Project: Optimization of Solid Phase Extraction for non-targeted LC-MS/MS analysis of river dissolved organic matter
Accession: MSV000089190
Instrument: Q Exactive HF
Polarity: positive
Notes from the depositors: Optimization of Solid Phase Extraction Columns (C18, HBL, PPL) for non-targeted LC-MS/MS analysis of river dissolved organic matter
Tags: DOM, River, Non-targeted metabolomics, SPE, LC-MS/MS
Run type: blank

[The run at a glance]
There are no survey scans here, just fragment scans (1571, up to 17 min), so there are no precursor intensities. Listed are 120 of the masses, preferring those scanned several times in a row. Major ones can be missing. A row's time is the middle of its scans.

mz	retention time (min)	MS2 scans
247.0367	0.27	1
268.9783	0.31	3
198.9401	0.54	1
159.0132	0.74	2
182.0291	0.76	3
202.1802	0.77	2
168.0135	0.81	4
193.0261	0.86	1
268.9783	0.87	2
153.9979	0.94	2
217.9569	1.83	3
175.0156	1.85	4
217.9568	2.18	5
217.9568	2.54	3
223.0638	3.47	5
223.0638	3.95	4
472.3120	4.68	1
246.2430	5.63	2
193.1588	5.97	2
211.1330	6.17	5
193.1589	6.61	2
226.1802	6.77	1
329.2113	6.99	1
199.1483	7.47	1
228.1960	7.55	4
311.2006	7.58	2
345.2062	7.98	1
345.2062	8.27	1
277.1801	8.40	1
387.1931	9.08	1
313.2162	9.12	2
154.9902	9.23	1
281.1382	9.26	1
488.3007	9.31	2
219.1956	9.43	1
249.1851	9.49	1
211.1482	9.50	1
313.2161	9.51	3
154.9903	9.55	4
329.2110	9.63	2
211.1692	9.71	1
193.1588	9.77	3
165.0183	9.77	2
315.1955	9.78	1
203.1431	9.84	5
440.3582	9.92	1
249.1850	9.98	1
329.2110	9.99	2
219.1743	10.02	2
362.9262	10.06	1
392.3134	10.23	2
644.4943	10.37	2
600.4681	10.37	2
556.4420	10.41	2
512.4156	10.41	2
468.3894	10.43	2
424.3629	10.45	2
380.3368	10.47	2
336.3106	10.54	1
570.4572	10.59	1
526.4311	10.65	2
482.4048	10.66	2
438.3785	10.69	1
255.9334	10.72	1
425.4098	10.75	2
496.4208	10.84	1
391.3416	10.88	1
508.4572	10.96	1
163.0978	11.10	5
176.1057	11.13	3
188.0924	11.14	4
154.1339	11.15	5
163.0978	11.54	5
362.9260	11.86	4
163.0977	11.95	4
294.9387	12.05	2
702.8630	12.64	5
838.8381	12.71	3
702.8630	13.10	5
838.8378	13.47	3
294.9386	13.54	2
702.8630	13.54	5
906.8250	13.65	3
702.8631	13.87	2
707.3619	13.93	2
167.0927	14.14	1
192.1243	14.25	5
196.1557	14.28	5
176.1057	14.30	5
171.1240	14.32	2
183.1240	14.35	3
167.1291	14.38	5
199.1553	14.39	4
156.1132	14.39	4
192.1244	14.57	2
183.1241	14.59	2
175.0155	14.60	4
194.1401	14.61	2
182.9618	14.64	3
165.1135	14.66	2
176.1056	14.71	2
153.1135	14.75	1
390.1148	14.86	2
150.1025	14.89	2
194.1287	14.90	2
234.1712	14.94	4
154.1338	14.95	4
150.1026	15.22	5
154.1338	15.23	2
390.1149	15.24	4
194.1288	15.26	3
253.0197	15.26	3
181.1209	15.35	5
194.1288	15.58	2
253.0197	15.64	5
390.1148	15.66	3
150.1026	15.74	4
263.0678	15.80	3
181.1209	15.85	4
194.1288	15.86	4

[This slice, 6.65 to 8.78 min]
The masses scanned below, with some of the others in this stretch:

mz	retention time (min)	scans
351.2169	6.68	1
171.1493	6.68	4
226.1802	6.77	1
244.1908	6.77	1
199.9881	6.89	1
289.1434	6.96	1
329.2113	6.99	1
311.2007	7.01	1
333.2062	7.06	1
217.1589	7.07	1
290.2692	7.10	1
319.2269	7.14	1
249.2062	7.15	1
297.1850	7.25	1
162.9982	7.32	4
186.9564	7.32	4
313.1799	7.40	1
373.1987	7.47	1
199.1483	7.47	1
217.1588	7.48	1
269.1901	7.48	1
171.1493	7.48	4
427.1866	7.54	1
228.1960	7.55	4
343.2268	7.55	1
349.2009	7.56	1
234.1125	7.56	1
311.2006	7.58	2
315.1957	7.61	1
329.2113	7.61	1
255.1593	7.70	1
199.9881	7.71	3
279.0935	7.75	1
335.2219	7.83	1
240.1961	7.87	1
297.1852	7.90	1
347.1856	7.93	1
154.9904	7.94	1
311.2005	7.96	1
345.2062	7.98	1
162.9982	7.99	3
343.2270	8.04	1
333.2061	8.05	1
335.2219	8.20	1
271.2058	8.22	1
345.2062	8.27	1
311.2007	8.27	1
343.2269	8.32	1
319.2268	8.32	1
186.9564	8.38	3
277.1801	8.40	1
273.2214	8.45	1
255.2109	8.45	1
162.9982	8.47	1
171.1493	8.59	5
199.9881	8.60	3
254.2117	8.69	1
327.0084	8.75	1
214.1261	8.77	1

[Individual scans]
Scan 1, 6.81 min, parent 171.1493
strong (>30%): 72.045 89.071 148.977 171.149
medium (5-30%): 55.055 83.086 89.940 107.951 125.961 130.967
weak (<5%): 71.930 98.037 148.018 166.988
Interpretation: Ion C9H19N2O+, likely [M+H]+ of C9H18N2O; structure open. (p = 0.88).
Assigned peaks: 55.055: C4H7+ | 72.045: C3H6NO+ (C6H13N lost) | 83.086: C6H11+ (C3H8N2O lost) | 89.071: C3H9N2O+ (C6H10 lost) | 171.149: C9H19N2O+ precursor
Possible structures for C9H18N2O [M+H]+ (probability): 3-Cyclohexyl-1,1-dimethylurea, CN(C)C(=O)NC1CCCCC1: 0.49 | none of these: 0.51

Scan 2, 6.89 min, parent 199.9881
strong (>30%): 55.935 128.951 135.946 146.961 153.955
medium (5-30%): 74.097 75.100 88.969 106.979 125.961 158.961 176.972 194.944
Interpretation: Likely inorganic or metal-containing ion. (p = 0.80)

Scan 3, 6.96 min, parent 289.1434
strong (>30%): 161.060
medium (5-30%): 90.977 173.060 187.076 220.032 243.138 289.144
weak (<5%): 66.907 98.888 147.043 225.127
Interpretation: [M+H]+ of C17H20O4; best candidate, uncertain: CC1(C(=O)O)CCCC2(C)c3ccc(O)cc3C(=O)CC12. (p = 0.65).
Assigned peaks: 161.060: C10H9O2+ | 173.060: C11H9O2+ | 187.076: C12H11O2+ | 243.138: C16H19O2+ (CH2O2 lost) | 289.144: C17H21O4+ precursor
Possible structures for C17H20O4 [M+H]+ (probability): CC1(C(=O)O)CCCC2(C)c3ccc(O)cc3C(=O)CC12: 0.65 | CC1(C(=O)O)CCCC2(C)c3cc(O)ccc3C(=O)CC12 (in silico): 0.03 | none of these: 0.32

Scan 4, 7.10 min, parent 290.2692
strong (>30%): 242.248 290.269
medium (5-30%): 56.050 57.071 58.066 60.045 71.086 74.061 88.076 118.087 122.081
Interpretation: Ion C16H36NO3+, likely [M+H]+ of C16H35NO3; structure open. (p = 0.89).
Assigned peaks: 56.050: C3H6N+ | 57.071: C4H9+ | 58.066: C3H8N+ | 60.045: C2H6NO+ | 71.086: C5H11+ | 74.061: C3H8NO+ | 88.076: C4H10NO+ | 118.087: C5H12NO2+ | 122.081: C4H12NO3+ | 242.248: C15H32NO+ (CH4O2 lost) | 290.269: C16H36NO3+ precursor
Possible structures for C16H35NO3 [M+H]+ (probability): N,N-bis(2-hydroxyethyl)dodecan-1-amine oxide, CCCCCCCCCCCC[N+]([O-])(CCO)CCO: 0.49 | none of these: 0.51

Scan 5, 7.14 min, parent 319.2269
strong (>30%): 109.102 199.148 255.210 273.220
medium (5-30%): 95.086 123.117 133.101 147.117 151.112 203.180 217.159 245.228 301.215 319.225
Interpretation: Ion C20H31O3+, likely [M+H]+ of C20H30O3; structure open. (p = 0.79).
Assigned peaks: 95.086: C7H11+ | 109.102: C8H13+ | 123.117: C9H15+ | 133.101: C10H13+ | 147.117: C11H15+ | 151.112: C10H15O+ | 199.148: C15H19+ | 203.180: C15H23+ | 217.159: C15H21O+ | 245.228: C18H29+ (C2H2O3 lost) | 255.210: C19H27+ (CH2O2 + H2O lost) | 319.225: C20H31O3+ precursor
Possible structures (probability): Isosteviol, CC12CCC3C(CCC4C(C)(C(=O)O)CCCC34C)(CC1=O)C2 as [M+H]+: 0.12 | Steviol, C=C1CC23CCC4C(C)(C(=O)O)CCCC4(C)C2CCC1(O)C3 as [M+H]+: 0.09 | C=C1CCC2C(C)(C(=O)O)CCCC2(C)C1CCC(=CCO)CO as [M+H-H2O]+: 0.07 | CC(C)C1=CC2(O)CCC3C(C)(C)CCCC34C(=O)OC24CC1 as [M+H]+: 0.05 | none of these: 0.67

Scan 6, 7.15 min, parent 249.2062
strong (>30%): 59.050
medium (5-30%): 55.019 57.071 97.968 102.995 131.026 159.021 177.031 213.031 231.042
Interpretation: Ion C13H29O4+, likely [M+H]+ of C13H28O4; structure open. This scan alone may not settle the call. (p = 0.92).
Assigned peaks: 55.019: C3H3O+ | 57.071: C4H9+ | 59.050: C3H7O+

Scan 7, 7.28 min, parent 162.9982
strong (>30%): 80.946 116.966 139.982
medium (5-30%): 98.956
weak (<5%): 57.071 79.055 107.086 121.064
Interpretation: Likely inorganic or metal-containing ion. (p = 0.80)

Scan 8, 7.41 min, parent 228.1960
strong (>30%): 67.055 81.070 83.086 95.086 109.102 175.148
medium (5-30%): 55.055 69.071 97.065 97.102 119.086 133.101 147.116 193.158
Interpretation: Ion formula C13H26NO2+; adduct and structure open. (p = 1.00).
Assigned peaks: 55.055: C4H7+ | 67.055: C5H7+ | 69.071: C5H9+ | 81.070: C6H9+ | 83.086: C6H11+ | 95.086: C7H11+ | 97.065: C6H9O+ | 97.102: C7H13+ | 109.102: C8H13+ | 119.086: C9H11+ | 133.101: C10H13+ | 147.116: C11H15+ | 175.148: C13H19+ (2 H2O + NH3 lost) | 193.158: C13H21O+ (H2O + NH3 lost)

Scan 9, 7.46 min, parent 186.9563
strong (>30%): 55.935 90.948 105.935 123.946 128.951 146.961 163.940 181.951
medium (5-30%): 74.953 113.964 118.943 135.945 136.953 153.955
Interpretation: Likely inorganic or metal-containing ion. (p = 0.80)

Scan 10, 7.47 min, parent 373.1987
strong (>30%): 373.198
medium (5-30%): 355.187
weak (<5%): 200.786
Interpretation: Ion formula C20H30NaO5+; adduct and structure open. Another ion of the same compound would help confirm this.

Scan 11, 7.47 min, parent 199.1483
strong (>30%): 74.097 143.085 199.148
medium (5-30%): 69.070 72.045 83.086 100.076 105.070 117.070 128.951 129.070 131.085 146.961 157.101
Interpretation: Best ion formula, uncertain: C15H19+. (p = 0.70).
Assigned peaks: 69.070: C5H9+ | 83.086: C6H11+ | 105.070: C8H9+ (C7H10 lost) | 117.070: C9H9+ (C6H10 lost) | 129.070: C10H9+ (C5H10 lost) | 131.085: C10H11+ (C5H8 lost) | 143.085: C11H11+ (C4H8 lost) | 157.101: C12H13+ (C3H6 lost) | 199.148: C15H19+ precursor

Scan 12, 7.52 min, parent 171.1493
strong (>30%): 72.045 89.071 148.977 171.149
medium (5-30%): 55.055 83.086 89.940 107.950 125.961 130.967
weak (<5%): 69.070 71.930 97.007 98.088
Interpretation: Ion C9H19N2O+, likely [M+H]+ of C9H18N2O; structure open. (p = 0.88).
Assigned peaks: 55.055: C4H7+ | 69.070: C5H9+ | 72.045: C3H6NO+ (C6H13N lost) | 83.086: C6H11+ (C3H8N2O lost) | 89.071: C3H9N2O+ (C6H10 lost) | 171.149: C9H19N2O+ precursor
Possible structures for C9H18N2O [M+H]+ (probability): 3-Cyclohexyl-1,1-dimethylurea, CN(C)C(=O)NC1CCCCC1: 0.49 | none of these: 0.51

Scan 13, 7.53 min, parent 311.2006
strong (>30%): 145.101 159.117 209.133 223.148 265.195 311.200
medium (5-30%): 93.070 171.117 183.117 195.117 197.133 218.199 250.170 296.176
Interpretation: Ion formula C21H27O2+; adduct and structure open. (p = 0.99).
Assigned peaks: 93.070: C7H9+ | 145.101: C11H13+ | 159.117: C12H15+ | 171.117: C13H15+ | 183.117: C14H15+ | 195.117: C15H15+ | 197.133: C15H17+ | 209.133: C16H17+ | 223.148: C17H19+ (C4H8O2 lost) | 265.195: C20H25+ (CH2O2 lost) | 311.200: C21H27O2+ precursor

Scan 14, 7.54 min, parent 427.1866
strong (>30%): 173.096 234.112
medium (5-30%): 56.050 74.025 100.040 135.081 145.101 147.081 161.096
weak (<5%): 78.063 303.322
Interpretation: [M+H]+ of C23H26N2O6; best candidate, uncertain: CC(C)(c1ccc(OCC2CNC(=O)O2)cc1)c1ccc(OCC2CNC(=O)O2)cc1. (p = 0.55).
Assigned peaks: 56.050: C3H6N+ | 74.025: C2H4NO2+ | 100.040: C4H6NO2+ | 135.081: C9H11O+ | 145.101: C11H13+ | 147.081: C10H11O+ | 161.096: C11H13O+ | 173.096: C12H13O+ | 234.112: C13H16NO3+
Possible structures for C23H26N2O6 [M+H]+ (probability): CC(C)(c1ccc(OCC2CNC(=O)O2)cc1)c1ccc(OCC2CNC(=O)O2)cc1: 0.55 | none of these: 0.45

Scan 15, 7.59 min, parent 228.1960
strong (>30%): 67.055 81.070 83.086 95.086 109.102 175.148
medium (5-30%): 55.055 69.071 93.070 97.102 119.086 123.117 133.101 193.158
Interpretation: Ion formula C13H26NO2+; adduct and structure open. (p = 1.00).
Assigned peaks: 55.055: C4H7+ | 67.055: C5H7+ | 69.071: C5H9+ | 81.070: C6H9+ | 83.086: C6H11+ | 93.070: C7H9+ | 95.086: C7H11+ | 97.102: C7H13+ | 109.102: C8H13+ | 119.086: C9H11+ | 123.117: C9H15+ | 133.101: C10H13+ | 175.148: C13H19+ (2 H2O + NH3 lost) | 193.158: C13H21O+ (H2O + NH3 lost)

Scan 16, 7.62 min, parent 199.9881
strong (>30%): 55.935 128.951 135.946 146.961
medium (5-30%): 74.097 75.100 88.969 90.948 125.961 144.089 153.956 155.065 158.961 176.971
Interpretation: Likely inorganic or metal-containing ion. (p = 0.80)

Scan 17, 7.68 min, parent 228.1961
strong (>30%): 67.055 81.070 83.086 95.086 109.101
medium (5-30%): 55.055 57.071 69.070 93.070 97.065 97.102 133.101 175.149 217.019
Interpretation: Ion formula C13H26NO2+; adduct and structure open. (p = 1.00).
Assigned peaks: 55.055: C4H7+ | 57.071: C4H9+ | 67.055: C5H7+ | 69.070: C5H9+ | 81.070: C6H9+ | 83.086: C6H11+ | 93.070: C7H9+ | 95.086: C7H11+ | 97.065: C6H9O+ | 97.102: C7H13+ | 109.101: C8H13+ | 133.101: C10H13+ | 175.149: C13H19+ (2 H2O + NH3 lost)

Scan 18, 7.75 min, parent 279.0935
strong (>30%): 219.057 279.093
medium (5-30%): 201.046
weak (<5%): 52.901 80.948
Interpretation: Best ion formula, uncertain: C18H16OP+.

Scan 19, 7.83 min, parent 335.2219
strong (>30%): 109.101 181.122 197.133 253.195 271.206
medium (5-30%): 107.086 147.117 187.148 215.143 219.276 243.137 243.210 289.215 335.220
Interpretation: Ion C20H31O4+, likely [M+H]+ of C20H30O4; structure open. (p = 0.81).
Assigned peaks: 107.086: C8H11+ | 109.101: C8H13+ | 147.117: C11H15+ | 181.122: C11H17O2+ | 187.148: C14H19+ | 215.143: C15H19O+ | 253.195: C19H25+ | 271.206: C19H27O+ (CH2O2 + H2O lost) | 335.220: C20H31O4+ precursor
Possible structures for C20H30O4 [M+H]+ (probability): C=CC1(C)CC(O)C2(CCC3C(C)(C(=O)O)CCCC3(C)C2=O)C1: 0.07 | CC(C)C1(O)C=C2C(=O)CC3C(C)(C(=O)O)CCCC3(C)C2CC1: 0.03 | none of these: 0.90

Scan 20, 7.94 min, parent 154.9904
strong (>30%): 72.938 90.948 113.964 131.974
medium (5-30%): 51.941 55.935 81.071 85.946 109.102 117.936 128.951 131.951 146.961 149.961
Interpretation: Likely inorganic or metal-containing ion. (p = 0.80)

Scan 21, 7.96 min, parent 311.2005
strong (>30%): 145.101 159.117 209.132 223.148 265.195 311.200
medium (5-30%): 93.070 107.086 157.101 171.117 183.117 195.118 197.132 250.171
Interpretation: Ion formula C21H27O2+; adduct and structure open. (p = 0.99).
Assigned peaks: 93.070: C7H9+ | 107.086: C8H11+ | 145.101: C11H13+ | 157.101: C12H13+ | 159.117: C12H15+ | 171.117: C13H15+ | 183.117: C14H15+ | 195.118: C15H15+ | 197.132: C15H17+ | 209.132: C16H17+ | 223.148: C17H19+ (C4H8O2 lost) | 250.171: C19H22+• | 265.195: C20H25+ (CH2O2 lost) | 311.200: C21H27O2+ precursor

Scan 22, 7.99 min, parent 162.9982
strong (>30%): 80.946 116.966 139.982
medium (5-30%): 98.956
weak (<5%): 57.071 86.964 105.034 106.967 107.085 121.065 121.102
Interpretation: Likely inorganic or metal-containing ion. (p = 0.80)

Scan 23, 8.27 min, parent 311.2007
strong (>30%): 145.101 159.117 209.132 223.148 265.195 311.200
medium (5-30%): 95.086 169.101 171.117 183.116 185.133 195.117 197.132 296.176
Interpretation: Ion formula C21H27O2+; adduct and structure open. (p = 0.99).
Assigned peaks: 95.086: C7H11+ | 145.101: C11H13+ | 159.117: C12H15+ | 169.101: C13H13+ | 171.117: C13H15+ | 183.116: C14H15+ | 185.133: C14H17+ | 195.117: C15H15+ | 209.132: C16H17+ | 223.148: C17H19+ (C4H8O2 lost) | 265.195: C20H25+ (CH2O2 lost) | 311.200: C21H27O2+ precursor

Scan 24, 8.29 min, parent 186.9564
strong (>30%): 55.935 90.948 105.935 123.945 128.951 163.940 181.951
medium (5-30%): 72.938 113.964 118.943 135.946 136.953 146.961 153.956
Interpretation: Likely inorganic or metal-containing ion. (p = 0.80)

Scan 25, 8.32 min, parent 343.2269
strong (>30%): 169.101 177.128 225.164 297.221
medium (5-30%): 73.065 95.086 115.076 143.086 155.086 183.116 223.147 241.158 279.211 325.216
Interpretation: Ion formula C22H31O3+; adduct and structure open. (p = 1.00).
Assigned peaks: 73.065: C4H9O+ | 95.086: C7H11+ | 115.076: C6H11O2+ | 143.086: C11H11+ | 155.086: C12H11+ | 169.101: C13H13+ | 177.128: C12H17O+ | 183.116: C14H15+ | 225.164: C17H21+ | 279.211: C21H27+ (CH2O2 + H2O lost) | 297.221: C21H29O+ (CH2O2 lost) | 325.216: C22H29O2+ (H2O lost)

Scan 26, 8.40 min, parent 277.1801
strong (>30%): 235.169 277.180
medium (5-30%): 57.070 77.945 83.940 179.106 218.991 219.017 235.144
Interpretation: Precursor loses C2H2O to 235.169. Formula candidates: C17H25O3+, score 0.63. Assuming C17H25O3+: assigned ions: 235.169 C15H23O2+, 57.070 C4H9+. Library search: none.

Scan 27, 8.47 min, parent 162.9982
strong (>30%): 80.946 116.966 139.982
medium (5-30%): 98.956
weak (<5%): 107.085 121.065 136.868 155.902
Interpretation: Likely inorganic or metal-containing ion. (p = 0.80)

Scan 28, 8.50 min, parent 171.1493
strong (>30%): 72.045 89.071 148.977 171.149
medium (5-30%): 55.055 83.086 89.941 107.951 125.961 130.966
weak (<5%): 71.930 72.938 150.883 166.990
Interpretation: Ion C9H19N2O+, likely [M+H]+ of C9H18N2O; structure open. (p = 0.88).
Assigned peaks: 55.055: C4H7+ | 72.045: C3H6NO+ (C6H13N lost) | 83.086: C6H11+ (C3H8N2O lost) | 89.071: C3H9N2O+ (C6H10 lost) | 171.149: C9H19N2O+ precursor
Possible structures for C9H18N2O [M+H]+ (probability): 3-Cyclohexyl-1,1-dimethylurea, CN(C)C(=O)NC1CCCCC1: 0.49 | none of these: 0.51

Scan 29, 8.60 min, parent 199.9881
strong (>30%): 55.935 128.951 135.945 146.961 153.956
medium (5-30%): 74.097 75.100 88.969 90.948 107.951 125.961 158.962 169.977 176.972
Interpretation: Likely inorganic or metal-containing ion. (p = 0.80)

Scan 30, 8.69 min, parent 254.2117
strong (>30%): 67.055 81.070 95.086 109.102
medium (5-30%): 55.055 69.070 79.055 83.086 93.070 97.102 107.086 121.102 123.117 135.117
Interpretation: Ion formula C15H28NO2+; adduct and structure open. (p = 1.00).
Assigned peaks: 55.055: C4H7+ | 67.055: C5H7+ | 69.070: C5H9+ | 79.055: C6H7+ | 81.070: C6H9+ | 83.086: C6H11+ | 93.070: C7H9+ | 95.086: C7H11+ | 97.102: C7H13+ | 107.086: C8H11+ | 109.102: C8H13+ | 121.102: C9H13+ | 123.117: C9H15+ | 135.117: C10H15+

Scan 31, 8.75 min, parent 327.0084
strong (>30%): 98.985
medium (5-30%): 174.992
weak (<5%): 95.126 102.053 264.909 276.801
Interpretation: Ion formula C9H19Cl3O4P+; adduct and structure open.

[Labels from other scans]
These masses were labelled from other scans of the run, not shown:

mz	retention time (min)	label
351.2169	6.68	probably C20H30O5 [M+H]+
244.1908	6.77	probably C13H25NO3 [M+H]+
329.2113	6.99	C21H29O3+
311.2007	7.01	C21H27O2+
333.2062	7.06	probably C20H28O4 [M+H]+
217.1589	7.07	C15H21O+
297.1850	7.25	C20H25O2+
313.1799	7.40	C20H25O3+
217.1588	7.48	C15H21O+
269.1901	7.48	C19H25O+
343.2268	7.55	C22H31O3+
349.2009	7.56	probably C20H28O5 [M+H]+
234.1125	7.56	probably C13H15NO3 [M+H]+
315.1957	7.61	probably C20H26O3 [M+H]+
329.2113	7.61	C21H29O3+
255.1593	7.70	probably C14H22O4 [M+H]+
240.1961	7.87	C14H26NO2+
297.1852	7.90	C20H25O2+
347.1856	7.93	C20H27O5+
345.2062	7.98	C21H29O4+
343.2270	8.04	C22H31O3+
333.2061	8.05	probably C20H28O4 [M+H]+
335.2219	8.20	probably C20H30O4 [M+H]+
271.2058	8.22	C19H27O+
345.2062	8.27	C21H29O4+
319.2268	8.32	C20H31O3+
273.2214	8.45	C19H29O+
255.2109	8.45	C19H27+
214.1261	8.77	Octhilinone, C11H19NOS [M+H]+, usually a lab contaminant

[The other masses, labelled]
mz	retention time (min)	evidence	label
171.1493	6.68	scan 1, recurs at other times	probably C9H18N2O [M+H]+ (perhaps background, or a peak's tail)
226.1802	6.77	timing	probably [M+H-H2O]+ of the molecule that gives 244.1908 (C13H25NO3)
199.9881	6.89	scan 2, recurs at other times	probably an inorganic or metal-containing ion (perhaps background, or a peak's tail)
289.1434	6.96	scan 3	tentatively CC1(C(=O)O)CCCC2(C)c3ccc(O)cc3C(=O)CC12, C17H20O4 [M+H]+
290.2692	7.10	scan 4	probably C16H35NO3 [M+H]+
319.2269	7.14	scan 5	probably C20H30O3 [M+H]+
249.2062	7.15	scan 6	probably C13H28O4 [M+H]+
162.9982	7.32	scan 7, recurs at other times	probably an inorganic or metal-containing ion (perhaps background, or a peak's tail)
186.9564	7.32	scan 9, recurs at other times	probably an inorganic or metal-containing ion (perhaps background, or a peak's tail)
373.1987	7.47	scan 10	probably C20H30NaO5+
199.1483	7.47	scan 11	tentatively C15H19+
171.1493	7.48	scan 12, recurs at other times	probably C9H18N2O [M+H]+ (perhaps background, or a peak's tail)
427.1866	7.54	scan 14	tentatively CC(C)(c1ccc(OCC2CNC(=O)O2)cc1)c1ccc(OCC2CNC(=O)O2)cc1, C23H26N2O6 [M+H]+, usually a lab contaminant
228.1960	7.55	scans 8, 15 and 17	C13H26NO2+
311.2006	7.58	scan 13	C21H27O2+
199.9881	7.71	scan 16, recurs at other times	probably an inorganic or metal-containing ion (perhaps background, or a peak's tail)
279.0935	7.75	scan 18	tentatively C18H16OP+
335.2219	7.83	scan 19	probably C20H30O4 [M+H]+
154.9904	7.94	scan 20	probably an inorganic or metal-containing ion
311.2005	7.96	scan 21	C21H27O2+
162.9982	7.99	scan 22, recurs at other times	probably an inorganic or metal-containing ion (perhaps background, or a peak's tail)
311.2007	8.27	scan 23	C21H27O2+
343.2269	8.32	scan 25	C22H31O3+
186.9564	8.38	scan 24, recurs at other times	probably an inorganic or metal-containing ion (perhaps background, or a peak's tail)
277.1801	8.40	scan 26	not assigned
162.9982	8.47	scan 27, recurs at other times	probably an inorganic or metal-containing ion (perhaps background, or a peak's tail)
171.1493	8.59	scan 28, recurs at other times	probably C9H18N2O [M+H]+ (perhaps background, or a peak's tail)
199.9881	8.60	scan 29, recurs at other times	probably an inorganic or metal-containing ion (perhaps background, or a peak's tail)
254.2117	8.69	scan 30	C15H28NO2+
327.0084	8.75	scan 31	probably C9H19Cl3O4P+

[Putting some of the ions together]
- At 6.77 min, 2 masses probably come from one molecule, C13H25NO3: 244.1908 [M+H]+ and 226.1802 [M+H-H2O]+.